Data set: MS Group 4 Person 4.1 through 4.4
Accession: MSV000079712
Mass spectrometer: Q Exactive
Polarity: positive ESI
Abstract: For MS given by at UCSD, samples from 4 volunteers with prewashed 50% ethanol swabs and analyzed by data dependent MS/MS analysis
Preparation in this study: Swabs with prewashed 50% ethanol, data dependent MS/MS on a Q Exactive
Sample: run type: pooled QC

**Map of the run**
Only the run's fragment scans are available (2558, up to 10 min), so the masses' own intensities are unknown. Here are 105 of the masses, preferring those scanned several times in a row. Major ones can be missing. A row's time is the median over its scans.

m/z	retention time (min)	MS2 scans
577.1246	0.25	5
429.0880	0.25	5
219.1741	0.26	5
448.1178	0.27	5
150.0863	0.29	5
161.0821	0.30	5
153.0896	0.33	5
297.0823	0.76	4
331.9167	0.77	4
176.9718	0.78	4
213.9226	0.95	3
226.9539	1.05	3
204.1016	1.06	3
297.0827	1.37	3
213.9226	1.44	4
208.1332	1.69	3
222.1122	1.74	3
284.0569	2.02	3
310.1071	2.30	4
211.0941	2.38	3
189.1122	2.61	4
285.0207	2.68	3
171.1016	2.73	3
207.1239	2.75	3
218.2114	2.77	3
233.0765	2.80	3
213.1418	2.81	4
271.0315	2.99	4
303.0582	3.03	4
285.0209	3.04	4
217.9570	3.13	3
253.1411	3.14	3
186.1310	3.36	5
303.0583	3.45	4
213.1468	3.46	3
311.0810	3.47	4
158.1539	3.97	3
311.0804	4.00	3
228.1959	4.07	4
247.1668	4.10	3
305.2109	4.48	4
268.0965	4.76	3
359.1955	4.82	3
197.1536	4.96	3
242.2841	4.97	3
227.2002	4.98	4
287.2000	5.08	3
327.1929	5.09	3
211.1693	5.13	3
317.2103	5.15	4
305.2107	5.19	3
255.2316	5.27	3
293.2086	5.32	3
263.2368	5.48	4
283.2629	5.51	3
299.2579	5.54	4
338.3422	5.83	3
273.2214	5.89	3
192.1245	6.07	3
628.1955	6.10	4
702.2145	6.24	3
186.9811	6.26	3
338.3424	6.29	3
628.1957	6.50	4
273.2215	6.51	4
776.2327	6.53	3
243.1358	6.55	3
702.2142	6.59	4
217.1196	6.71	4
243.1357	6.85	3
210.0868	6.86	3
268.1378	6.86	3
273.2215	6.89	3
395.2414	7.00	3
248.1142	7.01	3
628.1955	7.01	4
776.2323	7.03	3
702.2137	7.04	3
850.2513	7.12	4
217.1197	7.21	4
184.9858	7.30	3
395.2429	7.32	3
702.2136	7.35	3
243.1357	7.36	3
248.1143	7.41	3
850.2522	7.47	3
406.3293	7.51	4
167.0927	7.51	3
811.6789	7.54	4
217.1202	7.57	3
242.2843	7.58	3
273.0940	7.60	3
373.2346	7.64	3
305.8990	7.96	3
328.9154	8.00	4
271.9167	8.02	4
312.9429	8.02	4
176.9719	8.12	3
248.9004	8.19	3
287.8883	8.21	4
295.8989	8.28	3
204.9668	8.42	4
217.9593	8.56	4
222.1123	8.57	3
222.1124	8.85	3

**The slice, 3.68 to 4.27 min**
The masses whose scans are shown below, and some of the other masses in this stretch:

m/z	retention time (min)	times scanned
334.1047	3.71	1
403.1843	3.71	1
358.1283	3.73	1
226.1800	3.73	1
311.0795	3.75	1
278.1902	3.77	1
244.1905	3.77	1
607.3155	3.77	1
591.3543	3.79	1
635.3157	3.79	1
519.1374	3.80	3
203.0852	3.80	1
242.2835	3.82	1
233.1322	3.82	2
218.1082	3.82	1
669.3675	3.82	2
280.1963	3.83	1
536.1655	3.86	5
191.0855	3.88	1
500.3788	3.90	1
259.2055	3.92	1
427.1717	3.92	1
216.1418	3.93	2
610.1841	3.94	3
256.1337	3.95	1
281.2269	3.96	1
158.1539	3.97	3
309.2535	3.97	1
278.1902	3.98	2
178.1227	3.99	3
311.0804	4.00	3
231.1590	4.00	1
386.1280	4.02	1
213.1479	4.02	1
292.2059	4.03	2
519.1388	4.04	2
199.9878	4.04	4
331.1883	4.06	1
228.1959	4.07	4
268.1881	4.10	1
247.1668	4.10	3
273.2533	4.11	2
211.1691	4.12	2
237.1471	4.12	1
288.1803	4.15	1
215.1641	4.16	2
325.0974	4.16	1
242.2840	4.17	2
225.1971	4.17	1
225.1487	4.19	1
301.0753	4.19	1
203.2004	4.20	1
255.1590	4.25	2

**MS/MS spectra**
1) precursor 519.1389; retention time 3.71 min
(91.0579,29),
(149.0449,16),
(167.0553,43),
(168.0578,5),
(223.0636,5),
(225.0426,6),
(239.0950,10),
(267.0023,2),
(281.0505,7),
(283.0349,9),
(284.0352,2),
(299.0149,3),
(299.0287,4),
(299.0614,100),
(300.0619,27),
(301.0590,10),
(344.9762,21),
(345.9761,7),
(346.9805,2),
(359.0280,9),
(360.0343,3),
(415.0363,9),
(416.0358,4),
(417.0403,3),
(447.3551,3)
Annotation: Likely siloxane background ion. Estimated probability 0.95.

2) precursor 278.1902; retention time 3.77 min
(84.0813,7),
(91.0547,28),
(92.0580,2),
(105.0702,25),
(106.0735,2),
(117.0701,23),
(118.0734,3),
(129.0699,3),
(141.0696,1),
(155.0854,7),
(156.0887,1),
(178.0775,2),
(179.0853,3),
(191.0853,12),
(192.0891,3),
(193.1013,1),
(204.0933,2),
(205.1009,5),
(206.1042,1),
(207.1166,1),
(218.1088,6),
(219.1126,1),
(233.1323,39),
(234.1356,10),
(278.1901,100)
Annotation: Assigned ions: 233.1323 C18H17+, 191.0853 C15H11+, 155.0854 C12H11+, 117.0701 C9H9+, 105.0702 C8H9+, 91.0547 C7H7+. [M+H]+, C20H23N, CN(C)CCC=C1c2ccccc2CCc2ccccc21, Amitriptyline [level 2]. (Benzenoids / Dibenzocycloheptenes)

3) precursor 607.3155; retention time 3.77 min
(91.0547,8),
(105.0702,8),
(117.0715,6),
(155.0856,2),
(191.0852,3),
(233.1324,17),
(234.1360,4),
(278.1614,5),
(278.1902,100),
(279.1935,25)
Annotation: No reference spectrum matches. Formula: undetermined. Low-mass fragments fit 105.0702 C8H9+, 91.0547 C7H7+.

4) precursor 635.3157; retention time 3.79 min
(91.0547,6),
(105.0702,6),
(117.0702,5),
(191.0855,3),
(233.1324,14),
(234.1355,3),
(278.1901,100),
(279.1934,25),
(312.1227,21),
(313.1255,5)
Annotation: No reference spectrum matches. Formula: undetermined. Low-mass fragments fit 117.0702 C9H9+, 105.0702 C8H9+, 91.0547 C7H7+.

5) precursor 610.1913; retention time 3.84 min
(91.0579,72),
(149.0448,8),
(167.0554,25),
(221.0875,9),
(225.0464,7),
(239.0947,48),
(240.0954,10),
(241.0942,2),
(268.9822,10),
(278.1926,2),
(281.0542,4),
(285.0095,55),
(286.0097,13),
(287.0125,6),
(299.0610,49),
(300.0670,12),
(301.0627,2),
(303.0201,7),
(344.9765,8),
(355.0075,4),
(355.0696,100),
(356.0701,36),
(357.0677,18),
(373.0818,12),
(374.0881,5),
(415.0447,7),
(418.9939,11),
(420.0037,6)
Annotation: Likely siloxane background ion. Estimated probability 0.95.

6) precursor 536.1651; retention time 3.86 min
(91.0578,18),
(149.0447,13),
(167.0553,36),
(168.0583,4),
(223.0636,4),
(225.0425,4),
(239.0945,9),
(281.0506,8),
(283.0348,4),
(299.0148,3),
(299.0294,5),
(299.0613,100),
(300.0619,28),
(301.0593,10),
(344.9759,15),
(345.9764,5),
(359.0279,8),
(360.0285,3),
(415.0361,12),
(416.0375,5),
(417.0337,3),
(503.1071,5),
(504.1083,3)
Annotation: Likely siloxane background ion. Estimated probability 0.95.

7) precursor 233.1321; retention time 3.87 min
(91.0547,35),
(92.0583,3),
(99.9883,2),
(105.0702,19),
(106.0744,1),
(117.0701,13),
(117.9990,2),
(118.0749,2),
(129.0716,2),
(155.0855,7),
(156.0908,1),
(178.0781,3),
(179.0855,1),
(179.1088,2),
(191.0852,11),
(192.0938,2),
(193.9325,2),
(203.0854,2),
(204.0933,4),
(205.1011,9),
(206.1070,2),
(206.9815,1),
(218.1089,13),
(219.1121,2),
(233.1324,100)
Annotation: Fragments: 191.0852 C15H11+, 117.0701 C9H9+, 105.0702 C8H9+, 91.0547 C7H7+. Ion formula C18H17+; adduct and structure open. Estimated probability 1.00.

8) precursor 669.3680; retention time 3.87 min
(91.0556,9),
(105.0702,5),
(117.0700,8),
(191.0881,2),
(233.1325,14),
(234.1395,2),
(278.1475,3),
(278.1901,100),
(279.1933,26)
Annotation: Fragment formulas: 278.1901 C20H24N+, 233.1325 C18H17+. Ion formula C42H50N2NaO4+; adduct and structure open. Estimated probability 0.91.
Ranked candidates for C21H25NO2 [2M+Na]+:
  CN(C)CCCC1(OC=O)c2ccccc2CCc2ccccc21 (in silico) 0.15
  not listed 0.85

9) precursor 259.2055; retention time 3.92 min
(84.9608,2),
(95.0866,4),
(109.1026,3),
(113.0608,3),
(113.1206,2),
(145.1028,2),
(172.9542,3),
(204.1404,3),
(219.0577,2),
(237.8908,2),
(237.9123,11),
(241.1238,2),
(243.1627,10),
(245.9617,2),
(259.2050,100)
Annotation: Ion formula C18H27O+; adduct and structure open. Another ion of the same compound would help confirm this.

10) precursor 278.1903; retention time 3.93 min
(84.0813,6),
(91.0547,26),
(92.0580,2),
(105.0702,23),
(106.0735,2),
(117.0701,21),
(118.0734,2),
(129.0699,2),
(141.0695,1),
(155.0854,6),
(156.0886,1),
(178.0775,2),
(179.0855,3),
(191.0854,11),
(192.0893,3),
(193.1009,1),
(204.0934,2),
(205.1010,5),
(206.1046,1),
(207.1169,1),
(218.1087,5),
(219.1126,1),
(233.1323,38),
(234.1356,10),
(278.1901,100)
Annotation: Assigned ions: 233.1323 C18H17+, 105.0702 C8H9+, 91.0547 C7H7+. Ion formula C20H24N+; adduct and structure open. Estimated probability 1.00. Class: Dibenzocycloheptenes.

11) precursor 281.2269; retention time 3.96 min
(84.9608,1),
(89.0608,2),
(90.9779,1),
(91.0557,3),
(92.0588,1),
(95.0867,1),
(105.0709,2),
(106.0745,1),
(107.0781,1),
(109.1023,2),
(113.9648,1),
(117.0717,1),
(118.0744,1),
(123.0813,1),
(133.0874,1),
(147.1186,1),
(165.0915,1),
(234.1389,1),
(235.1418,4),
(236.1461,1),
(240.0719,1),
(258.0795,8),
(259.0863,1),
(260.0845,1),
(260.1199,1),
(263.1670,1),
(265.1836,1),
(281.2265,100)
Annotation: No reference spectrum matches. Formula: undetermined.

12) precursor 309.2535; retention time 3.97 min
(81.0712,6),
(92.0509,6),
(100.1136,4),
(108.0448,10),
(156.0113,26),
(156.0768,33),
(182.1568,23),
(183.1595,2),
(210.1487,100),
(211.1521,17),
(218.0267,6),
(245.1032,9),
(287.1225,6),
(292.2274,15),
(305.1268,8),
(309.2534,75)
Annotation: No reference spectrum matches. Formula: undetermined. Precursor loses NH3 to 292.2274. Low-mass fragments fit 108.0448 C6H6NO+.

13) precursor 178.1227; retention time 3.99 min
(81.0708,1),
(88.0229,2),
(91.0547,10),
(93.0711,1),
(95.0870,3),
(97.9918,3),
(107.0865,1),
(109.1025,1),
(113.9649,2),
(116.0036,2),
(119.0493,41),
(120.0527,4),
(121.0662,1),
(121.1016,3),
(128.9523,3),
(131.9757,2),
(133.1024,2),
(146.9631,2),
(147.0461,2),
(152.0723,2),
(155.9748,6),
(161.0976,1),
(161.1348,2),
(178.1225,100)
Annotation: Assigned ions: 121.1016 C9H13+, 119.0493 C8H7O+, 91.0547 C7H7+. Ion formula C11H16NO+; adduct and structure open. Estimated probability 0.99.

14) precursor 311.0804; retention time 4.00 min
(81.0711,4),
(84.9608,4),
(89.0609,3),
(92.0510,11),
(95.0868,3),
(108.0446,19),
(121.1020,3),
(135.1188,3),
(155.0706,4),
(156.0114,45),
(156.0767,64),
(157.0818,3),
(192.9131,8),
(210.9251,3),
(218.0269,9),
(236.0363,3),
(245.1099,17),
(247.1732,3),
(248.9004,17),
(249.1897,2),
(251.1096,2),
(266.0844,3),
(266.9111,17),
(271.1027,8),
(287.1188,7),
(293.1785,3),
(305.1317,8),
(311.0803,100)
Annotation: Fragments: 156.0767 C6H10N3O2+, 156.0114 C6H6NO2S+. [M+H]+ of C12H14N4O4S; a weak lead is Sulfadimethoxine, COc1cc(NS(=O)(=O)c2ccc(N)cc2)nc(OC)n1 or something close to it. Estimated probability 0.64. Class: Benzene and substituted derivatives.
Ranked candidates for C12H14N4O4S [M+H]+:
  Sulfadimethoxine, COc1cc(NS(=O)(=O)c2ccc(N)cc2)nc(OC)n1 0.40
  sulphamoprine, COc1cc(OC)nc(NS(=O)(=O)c2ccc(N)cc2)n1 0.26
  Sulfadoxine, COc1ncnc(NS(=O)(=O)c2ccc(N)cc2)c1OC 0.09
  not listed 0.25

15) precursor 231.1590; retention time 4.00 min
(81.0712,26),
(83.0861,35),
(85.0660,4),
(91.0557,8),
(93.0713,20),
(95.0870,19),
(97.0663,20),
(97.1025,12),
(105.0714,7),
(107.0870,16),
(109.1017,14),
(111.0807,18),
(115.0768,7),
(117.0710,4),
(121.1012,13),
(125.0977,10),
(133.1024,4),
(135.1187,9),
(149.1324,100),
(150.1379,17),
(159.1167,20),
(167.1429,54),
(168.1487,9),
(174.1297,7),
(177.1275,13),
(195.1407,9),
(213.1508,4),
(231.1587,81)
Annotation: Ion formula C12H23O4+; adduct and structure open. Another ion of the same compound would help confirm this. Estimated probability 0.98.

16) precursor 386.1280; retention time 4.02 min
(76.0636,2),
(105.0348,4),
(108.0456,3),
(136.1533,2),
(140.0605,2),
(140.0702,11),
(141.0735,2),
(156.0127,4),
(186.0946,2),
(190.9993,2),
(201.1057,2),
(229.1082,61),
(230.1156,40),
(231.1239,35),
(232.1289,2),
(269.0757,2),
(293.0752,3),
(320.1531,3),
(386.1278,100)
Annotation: Fragments: 231.1239 C12H15N4O+, 229.1082 C12H13N4O+. Likely formula C18H19N5O3S ([M+H]+, ion C18H20N5O3S+). Estimated probability 0.97. Class: Benzene and substituted derivatives.
Ranked candidates for C18H19N5O3S [M+H]+:
  Nc1ccc(S(=O)(=O)Nc2nc3ccccc3nc2N2CCOCC2)cc1 0.11
  not listed 0.89

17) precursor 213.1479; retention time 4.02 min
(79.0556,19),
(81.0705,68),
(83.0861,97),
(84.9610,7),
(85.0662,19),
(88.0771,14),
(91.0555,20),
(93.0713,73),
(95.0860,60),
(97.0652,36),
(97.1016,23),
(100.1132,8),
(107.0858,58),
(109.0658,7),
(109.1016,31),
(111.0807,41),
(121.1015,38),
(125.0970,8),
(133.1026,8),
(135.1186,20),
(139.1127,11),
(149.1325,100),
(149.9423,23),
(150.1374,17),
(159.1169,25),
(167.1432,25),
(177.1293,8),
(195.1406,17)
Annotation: Ion formula C12H21O3+; adduct and structure open. Estimated probability 1.00.
Ranked candidates for C12H22O4 [M+H-H2O]+:
  Dodecanedioic acid, O=C(O)CCCCCCCCCCC(=O)O 0.13
  not listed 0.87

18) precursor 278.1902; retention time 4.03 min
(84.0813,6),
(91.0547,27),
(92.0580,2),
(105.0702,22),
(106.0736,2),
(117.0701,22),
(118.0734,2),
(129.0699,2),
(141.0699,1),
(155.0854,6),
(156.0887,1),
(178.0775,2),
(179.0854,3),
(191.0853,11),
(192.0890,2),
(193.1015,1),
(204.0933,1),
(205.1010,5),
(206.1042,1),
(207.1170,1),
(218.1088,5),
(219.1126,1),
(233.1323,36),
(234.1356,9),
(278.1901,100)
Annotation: Neutral losses: C2H7N (dimethylamine or ethylamine) to 233.1323. Marker ions: 91.0547 benzyl/tropylium. C20H23N, seen as [M+H]+. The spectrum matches Amitriptyline, c1ccc2c(c1)C(=CCCN(C)C)c1ccccc1CC2 (MSI level 2). (Benzenoids / Dibenzocycloheptenes)

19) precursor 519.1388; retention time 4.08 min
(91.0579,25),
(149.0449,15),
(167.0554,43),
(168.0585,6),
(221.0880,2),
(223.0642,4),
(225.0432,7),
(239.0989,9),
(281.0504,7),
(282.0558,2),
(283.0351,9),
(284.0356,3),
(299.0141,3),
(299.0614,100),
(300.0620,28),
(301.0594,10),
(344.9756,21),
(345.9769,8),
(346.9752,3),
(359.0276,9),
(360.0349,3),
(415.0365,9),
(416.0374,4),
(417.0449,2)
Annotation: Likely siloxane background ion. Estimated probability 0.95.

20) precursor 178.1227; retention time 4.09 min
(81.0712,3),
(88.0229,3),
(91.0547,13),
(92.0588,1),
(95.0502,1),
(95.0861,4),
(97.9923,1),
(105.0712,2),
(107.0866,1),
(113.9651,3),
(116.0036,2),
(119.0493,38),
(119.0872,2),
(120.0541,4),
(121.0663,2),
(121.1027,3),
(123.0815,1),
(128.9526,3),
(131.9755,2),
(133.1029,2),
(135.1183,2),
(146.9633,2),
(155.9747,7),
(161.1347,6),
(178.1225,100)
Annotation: Assigned product ions: 119.0493 C8H7O+, 91.0547 C7H7+. Ion formula C11H16NO+; adduct and structure open. Estimated probability 0.98.

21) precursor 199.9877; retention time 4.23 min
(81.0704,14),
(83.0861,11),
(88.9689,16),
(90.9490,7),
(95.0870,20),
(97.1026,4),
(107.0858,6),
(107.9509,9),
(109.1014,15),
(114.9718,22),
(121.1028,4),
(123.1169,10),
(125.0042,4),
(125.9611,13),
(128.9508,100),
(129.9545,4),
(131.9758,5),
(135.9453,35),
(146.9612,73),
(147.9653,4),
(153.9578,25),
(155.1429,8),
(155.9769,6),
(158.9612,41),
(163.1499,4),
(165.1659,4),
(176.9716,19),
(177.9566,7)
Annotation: Likely inorganic or metal-containing ion. Estimated probability 0.80.

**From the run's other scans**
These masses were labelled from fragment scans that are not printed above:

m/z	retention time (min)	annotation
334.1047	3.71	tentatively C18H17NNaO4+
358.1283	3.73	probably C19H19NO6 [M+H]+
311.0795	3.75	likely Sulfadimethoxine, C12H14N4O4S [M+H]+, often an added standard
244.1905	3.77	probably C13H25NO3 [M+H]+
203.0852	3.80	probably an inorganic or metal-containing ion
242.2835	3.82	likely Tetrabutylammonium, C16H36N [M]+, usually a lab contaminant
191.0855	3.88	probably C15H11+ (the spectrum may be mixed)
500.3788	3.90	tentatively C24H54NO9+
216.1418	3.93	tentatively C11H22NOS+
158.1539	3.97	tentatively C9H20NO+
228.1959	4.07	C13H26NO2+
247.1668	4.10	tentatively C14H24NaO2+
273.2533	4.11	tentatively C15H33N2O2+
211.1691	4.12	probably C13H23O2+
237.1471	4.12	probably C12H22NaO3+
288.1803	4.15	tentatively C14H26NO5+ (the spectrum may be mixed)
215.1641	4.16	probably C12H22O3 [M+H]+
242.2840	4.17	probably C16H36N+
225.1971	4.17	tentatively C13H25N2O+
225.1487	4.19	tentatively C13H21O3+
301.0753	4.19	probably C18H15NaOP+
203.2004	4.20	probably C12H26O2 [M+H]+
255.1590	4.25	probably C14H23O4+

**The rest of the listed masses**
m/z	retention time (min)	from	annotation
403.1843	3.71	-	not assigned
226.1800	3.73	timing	probably [M+H-H2O]+ of the molecule that gives 244.1905 (C13H25NO3)
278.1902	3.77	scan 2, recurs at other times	putatively Amitriptyline, C20H23N [M+H]+ (perhaps background, or a peak's tail)
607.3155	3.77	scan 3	not assigned
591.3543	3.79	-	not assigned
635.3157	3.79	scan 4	not assigned
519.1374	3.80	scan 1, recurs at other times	probably a siloxane background ion (perhaps background, or a peak's tail)
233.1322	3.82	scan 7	C18H17+
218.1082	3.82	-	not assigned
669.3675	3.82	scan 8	C42H50N2NaO4+
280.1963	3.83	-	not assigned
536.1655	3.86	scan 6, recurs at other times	probably a siloxane background ion (perhaps background, or a peak's tail)
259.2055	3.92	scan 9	probably C18H27O+
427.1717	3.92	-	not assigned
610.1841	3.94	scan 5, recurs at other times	probably a siloxane background ion (perhaps background, or a peak's tail)
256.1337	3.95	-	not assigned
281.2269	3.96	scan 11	not assigned
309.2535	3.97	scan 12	not assigned
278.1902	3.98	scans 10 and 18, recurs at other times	putatively Amitriptyline, C20H23N [M+H]+ (perhaps background, or a peak's tail)
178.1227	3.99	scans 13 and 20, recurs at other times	C11H16NO+ (perhaps background, or a peak's tail)
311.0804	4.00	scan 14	tentatively Sulfadimethoxine or an isomer, C12H14N4O4S [M+H]+, often an added standard
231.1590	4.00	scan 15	probably C12H23O4+
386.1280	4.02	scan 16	probably C18H19N5O3S [M+H]+
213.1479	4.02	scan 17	C12H21O3+
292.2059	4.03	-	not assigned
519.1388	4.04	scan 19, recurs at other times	probably a siloxane background ion (perhaps background, or a peak's tail)
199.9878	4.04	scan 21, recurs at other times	probably an inorganic or metal-containing ion (perhaps background, or a peak's tail)
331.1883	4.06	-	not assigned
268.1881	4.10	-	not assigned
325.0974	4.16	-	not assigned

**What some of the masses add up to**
- At 3.77 min, 2 masses probably come from one molecule, C13H25NO3: 244.1905 [M+H]+ and 226.1800 [M+H-H2O]+.